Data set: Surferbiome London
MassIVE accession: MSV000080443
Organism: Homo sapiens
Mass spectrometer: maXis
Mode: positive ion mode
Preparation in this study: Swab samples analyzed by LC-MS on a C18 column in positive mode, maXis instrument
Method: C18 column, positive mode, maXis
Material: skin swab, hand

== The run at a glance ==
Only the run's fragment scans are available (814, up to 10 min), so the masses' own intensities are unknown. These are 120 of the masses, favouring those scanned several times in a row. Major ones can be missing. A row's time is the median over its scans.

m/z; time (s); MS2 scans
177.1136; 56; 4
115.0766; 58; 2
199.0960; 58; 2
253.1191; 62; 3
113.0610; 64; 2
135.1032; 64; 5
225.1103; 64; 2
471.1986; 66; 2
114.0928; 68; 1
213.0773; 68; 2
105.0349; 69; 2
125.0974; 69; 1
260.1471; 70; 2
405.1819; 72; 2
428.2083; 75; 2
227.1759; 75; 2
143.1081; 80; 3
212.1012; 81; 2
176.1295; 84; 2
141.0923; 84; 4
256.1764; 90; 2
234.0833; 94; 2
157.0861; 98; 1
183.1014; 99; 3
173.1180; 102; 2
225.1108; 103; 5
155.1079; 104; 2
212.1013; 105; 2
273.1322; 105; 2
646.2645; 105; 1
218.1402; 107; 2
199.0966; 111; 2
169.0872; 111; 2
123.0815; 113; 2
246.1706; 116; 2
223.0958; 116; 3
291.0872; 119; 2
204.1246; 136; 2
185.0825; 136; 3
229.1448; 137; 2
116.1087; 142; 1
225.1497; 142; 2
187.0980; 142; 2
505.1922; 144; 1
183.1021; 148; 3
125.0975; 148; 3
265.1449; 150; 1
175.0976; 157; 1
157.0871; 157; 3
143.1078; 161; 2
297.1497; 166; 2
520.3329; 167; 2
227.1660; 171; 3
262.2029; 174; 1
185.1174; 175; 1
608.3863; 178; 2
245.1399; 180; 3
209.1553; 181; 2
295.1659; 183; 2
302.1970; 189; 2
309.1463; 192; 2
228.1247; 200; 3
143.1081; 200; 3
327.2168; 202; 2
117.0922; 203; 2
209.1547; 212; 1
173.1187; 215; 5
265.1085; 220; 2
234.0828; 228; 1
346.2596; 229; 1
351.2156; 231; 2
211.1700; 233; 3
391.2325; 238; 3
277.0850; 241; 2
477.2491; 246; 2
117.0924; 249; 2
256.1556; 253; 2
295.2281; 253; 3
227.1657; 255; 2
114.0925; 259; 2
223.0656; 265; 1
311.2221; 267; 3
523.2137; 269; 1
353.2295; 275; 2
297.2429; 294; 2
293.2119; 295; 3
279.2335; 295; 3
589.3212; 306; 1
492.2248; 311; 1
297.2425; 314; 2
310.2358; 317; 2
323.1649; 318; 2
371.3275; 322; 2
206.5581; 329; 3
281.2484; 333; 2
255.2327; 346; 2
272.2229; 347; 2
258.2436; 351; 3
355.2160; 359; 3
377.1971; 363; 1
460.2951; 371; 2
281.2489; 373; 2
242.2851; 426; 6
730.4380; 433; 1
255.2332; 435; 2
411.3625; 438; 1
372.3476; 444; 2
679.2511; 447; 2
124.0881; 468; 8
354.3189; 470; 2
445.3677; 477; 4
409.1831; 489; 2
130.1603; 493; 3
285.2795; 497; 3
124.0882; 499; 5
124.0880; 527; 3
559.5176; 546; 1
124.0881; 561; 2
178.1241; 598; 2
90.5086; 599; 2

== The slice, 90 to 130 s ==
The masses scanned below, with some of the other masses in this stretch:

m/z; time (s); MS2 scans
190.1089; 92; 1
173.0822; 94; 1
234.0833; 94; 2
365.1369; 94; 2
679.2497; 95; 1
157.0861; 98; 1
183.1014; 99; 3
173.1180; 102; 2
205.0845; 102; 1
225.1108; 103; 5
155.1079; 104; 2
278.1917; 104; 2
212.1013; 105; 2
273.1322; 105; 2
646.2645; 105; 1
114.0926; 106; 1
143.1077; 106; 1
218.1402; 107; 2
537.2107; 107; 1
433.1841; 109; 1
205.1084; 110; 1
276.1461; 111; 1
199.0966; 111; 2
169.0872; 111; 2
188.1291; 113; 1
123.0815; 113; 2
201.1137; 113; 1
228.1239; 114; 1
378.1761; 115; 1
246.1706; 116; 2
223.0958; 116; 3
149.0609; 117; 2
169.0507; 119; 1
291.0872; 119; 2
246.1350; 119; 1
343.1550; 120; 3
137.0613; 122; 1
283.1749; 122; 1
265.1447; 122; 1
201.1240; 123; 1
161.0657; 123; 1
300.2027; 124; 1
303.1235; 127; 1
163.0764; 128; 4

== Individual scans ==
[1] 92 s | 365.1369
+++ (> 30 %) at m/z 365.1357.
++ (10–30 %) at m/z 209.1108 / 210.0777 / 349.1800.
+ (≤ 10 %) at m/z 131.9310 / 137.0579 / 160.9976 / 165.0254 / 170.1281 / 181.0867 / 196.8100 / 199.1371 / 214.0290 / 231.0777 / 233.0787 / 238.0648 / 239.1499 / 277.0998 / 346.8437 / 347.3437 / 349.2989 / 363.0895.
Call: Best ion formula, uncertain: C20H22NaO5+. Another ion of the same compound would help confirm this.

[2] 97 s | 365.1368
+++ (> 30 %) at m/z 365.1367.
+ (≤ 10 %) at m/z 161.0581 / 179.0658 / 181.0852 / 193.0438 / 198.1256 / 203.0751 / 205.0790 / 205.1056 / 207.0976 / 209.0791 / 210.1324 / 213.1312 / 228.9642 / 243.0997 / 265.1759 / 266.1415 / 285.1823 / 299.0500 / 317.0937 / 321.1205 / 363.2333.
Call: Best ion formula, uncertain: C20H22NaO5+. Another ion of the same compound would help confirm this.

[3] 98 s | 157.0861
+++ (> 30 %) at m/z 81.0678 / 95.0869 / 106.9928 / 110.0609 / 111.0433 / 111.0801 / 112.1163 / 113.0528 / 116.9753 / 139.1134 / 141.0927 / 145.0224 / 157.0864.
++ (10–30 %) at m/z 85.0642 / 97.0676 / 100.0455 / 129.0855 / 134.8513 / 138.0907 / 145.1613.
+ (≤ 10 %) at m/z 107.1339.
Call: Best ion formula, uncertain: C8H13O3+. Much of the strong signal is not assigned to this ion.

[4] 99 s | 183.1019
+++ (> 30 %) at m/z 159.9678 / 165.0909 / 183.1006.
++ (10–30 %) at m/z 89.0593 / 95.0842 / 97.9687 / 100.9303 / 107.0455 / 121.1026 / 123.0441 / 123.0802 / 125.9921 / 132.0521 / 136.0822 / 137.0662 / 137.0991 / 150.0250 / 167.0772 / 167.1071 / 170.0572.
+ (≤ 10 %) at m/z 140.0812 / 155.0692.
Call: Likely formula C10H14O3 ([M+H]+, ion C10H15O3+).

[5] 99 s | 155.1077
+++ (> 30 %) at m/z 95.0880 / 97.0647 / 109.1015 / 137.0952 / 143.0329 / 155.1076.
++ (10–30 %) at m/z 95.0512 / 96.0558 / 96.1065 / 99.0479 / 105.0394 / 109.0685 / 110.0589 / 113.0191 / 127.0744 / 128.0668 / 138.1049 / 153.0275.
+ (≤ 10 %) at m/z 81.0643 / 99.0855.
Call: Mass differences fit CH2O2 to 109.1015. Low-mass fragments fit 109.1015 C8H13+, 97.0647 C6H9O+.

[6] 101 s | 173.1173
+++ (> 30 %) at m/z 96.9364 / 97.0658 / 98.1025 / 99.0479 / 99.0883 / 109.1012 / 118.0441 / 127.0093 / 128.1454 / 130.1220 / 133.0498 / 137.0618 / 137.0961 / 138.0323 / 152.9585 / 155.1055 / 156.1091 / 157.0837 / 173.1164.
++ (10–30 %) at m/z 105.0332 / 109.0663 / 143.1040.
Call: The ion is C9H17O3+. Much of the strong signal is not assigned to this ion.

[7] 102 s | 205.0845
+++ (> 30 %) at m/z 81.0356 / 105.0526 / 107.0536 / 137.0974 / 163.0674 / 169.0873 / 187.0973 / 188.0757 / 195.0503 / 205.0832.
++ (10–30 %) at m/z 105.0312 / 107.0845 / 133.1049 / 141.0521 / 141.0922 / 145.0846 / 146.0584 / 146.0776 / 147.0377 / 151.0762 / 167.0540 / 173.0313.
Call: Appears at about the same time as scan 4, and the two masses fit one molecule, C10H14O3, as [M+H]+ there and [M+Na]+ here. The ion is then C10H14NaO3+.

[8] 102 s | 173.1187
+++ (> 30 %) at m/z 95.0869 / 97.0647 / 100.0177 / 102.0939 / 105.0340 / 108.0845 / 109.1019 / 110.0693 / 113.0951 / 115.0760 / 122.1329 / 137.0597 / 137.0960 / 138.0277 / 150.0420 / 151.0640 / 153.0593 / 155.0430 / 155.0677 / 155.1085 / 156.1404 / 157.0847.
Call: Mass differences fit H2O to 155.1085, 2 H2O to 137.0960, CH2O2 + H2O to 109.1019. Low-mass fragments fit 97.0647 C6H9O+.

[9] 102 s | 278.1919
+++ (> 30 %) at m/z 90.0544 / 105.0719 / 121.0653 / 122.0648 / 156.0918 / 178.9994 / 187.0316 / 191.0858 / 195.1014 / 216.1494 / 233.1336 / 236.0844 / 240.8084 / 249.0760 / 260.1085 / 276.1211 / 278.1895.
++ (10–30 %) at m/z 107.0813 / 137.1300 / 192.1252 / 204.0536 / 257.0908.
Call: Best ion formula, uncertain: C20H24N+. A better scan would help confirm this. Much of the strong signal is not assigned to this ion.

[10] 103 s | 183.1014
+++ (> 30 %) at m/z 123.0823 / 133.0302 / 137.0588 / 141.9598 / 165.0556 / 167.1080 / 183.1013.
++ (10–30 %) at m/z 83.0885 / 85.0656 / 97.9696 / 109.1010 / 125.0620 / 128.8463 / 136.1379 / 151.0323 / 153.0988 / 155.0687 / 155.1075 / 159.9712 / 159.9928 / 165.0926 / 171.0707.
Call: Best ion formula, uncertain: C10H15O3+. Much of the strong signal is not assigned to this ion.

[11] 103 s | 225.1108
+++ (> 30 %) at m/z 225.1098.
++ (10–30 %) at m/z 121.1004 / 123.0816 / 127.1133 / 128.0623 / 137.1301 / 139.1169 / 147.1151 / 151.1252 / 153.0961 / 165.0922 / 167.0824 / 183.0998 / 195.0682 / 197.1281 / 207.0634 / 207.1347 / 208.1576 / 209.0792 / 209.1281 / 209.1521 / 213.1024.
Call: Best ion formula, uncertain: C12H17O4+. This spectrum alone may not be enough to confirm it. Much of the strong signal is not assigned to this ion.

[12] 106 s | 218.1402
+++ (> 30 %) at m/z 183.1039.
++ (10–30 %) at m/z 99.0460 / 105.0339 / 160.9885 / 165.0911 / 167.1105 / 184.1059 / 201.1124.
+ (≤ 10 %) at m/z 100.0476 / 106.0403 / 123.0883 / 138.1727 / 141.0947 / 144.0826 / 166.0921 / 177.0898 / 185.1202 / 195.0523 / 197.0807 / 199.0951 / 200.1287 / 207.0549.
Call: The ion is C10H20NO4+. A better scan would help confirm this.

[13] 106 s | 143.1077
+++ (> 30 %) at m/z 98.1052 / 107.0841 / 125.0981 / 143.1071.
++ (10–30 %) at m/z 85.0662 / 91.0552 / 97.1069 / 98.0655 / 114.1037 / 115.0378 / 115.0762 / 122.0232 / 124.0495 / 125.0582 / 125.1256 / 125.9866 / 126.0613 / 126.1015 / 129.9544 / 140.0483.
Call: The ion is C8H15O2+. A better scan would help confirm this. Much of the strong signal is not assigned to this ion.

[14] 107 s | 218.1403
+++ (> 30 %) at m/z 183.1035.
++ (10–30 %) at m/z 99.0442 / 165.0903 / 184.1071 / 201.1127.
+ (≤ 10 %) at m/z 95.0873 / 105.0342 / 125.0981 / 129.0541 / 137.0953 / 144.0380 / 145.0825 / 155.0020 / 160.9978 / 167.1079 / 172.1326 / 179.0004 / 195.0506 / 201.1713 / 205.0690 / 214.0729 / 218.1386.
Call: The ion is C10H20NO4+. A better scan would help confirm this.

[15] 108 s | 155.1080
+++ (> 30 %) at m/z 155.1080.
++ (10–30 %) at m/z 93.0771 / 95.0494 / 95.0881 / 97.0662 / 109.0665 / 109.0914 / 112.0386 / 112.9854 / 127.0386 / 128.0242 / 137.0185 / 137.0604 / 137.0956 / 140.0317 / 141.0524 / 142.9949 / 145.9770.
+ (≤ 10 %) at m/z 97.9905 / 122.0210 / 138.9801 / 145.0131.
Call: Mass differences fit H2O to 137.0956, C2H6O to 109.0665. Low-mass fragments fit 95.0494 C6H7O+.

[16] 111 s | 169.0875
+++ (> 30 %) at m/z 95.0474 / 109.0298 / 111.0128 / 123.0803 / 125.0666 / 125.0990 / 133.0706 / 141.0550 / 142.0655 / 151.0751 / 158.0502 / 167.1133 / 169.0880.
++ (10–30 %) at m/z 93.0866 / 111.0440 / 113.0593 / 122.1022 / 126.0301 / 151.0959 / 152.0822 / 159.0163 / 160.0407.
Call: Mass differences fit H2O to 151.0751, C2H4 to 141.0550, CH2O2 to 123.0803. Low-mass fragments fit 142.0655 C10H8N+, 141.0550 C7H9O3+, 123.0803 C8H11O+, 111.0440 C6H7O2+.

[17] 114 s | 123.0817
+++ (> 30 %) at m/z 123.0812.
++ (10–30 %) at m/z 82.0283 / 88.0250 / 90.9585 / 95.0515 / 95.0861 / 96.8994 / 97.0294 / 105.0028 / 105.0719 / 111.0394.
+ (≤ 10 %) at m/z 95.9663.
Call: Mass differences fit CO to 95.0861. Low-mass fragments fit 95.0861 C7H11+.

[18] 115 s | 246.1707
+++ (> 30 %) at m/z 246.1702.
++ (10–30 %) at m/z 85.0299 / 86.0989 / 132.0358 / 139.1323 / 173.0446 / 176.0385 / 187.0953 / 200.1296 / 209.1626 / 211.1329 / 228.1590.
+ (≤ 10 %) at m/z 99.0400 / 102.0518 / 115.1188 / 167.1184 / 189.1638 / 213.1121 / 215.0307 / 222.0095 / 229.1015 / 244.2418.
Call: Best ion formula, uncertain: C12H24NO4+.

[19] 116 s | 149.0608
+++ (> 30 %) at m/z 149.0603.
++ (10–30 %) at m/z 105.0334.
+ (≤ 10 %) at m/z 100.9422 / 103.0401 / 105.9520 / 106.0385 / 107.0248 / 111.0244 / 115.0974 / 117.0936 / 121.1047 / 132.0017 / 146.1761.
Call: Likely formula C9H8O2 ([M+H]+, ion C9H9O2+). A better scan would help confirm this.
Assigned peaks: 105.0334: C7H5O+ loss of C2H4O | 149.0603: C9H9O2+ (precursor)
Possible structures for C9H8O2 [M+H]+ (probability): Vinyl benzoate, C=COC(=O)c1ccccc1, p=33% | [6-(2-hydroxyethenyl)cyclohexa-2,4-dien-1-ylidene]methanone, O=C=C1C=CC=CC1C=CO, p=6% | something else, p=61%

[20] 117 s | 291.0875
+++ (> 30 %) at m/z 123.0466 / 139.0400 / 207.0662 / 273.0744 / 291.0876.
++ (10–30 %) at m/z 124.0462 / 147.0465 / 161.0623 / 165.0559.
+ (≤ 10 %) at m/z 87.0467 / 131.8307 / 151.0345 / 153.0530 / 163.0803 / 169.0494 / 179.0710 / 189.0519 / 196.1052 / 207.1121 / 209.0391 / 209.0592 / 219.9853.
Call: The ion is C15H15O6+. A better scan would help confirm this.

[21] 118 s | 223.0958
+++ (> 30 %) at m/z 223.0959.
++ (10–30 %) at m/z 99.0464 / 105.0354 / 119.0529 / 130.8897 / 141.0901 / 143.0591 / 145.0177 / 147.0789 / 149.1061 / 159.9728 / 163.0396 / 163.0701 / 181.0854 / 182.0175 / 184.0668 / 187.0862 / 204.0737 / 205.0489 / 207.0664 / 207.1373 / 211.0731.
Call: Mass differences fit C2H2O to 181.0854. Low-mass fragments fit 149.1061 C9H13N2+, 143.0591 C9H7N2+.

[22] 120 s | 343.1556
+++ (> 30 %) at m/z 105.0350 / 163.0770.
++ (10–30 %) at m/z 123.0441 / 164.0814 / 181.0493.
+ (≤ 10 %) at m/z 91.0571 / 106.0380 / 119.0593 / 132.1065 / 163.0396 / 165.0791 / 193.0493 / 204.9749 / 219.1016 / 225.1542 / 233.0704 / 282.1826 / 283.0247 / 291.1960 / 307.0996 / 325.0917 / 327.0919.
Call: The ion is C20H23O5+. Much of the strong signal is not assigned to this ion.

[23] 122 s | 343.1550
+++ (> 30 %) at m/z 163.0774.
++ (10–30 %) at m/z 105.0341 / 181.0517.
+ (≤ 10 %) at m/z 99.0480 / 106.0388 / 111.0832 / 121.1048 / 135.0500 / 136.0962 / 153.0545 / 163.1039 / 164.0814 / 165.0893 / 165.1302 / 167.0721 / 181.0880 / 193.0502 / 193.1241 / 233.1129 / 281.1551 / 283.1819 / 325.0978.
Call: The ion is C20H23O5+. Much of the strong signal is not assigned to this ion.

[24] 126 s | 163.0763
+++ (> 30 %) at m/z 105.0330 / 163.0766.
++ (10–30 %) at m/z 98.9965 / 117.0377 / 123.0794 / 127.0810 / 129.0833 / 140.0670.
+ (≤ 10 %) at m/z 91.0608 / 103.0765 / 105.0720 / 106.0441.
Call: Tentative formulas, best first: C10H11O2+, score 0.32.

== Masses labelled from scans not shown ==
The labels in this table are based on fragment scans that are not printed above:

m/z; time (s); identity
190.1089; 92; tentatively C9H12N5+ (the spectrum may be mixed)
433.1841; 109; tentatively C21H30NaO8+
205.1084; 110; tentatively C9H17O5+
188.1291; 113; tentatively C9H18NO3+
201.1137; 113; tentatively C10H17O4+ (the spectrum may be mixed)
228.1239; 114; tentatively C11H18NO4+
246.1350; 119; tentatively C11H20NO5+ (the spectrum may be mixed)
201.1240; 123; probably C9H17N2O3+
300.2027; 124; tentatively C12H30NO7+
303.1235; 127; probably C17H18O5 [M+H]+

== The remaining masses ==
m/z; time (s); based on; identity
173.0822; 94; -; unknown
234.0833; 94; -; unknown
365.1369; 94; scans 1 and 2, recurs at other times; tentatively C20H22NaO5+ (perhaps background, or a peak's tail)
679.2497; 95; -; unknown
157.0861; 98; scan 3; tentatively C8H13O3+ (the spectrum may be mixed)
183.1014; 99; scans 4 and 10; probably C10H14O3 [M+H]+
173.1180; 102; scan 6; probably C9H17O3+ (the spectrum may be mixed)
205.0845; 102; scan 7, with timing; probably [M+Na]+ of the molecule that gives 183.1014 (C10H14O3)
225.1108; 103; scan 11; tentatively C12H17O4+ (the spectrum may be mixed)
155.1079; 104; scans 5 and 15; unknown
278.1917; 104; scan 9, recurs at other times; tentatively C20H24N+ (the spectrum may be mixed) (perhaps background, or a peak's tail)
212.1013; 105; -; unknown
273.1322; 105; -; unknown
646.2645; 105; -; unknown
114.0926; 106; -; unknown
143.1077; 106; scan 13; probably C8H15O2+ (the spectrum may be mixed)
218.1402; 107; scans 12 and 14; probably C10H20NO4+
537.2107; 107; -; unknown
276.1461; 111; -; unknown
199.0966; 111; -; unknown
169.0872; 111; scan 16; unknown
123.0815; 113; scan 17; unknown
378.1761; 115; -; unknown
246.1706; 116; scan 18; tentatively C12H24NO4+
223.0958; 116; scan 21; unknown
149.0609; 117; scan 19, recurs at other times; probably C9H8O2 [M+H]+ (perhaps background, or a peak's tail)
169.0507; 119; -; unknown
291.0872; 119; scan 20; probably C15H15O6+
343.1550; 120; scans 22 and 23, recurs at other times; probably C20H23O5+ (the spectrum may be mixed) (perhaps background, or a peak's tail)
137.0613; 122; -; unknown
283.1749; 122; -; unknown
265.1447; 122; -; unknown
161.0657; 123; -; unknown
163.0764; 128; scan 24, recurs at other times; unknown (perhaps background, or a peak's tail)

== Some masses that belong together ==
- At 99 s, 2 masses probably come from one molecule, C10H14O3: 183.1014 [M+H]+ and 205.0845 [M+Na]+.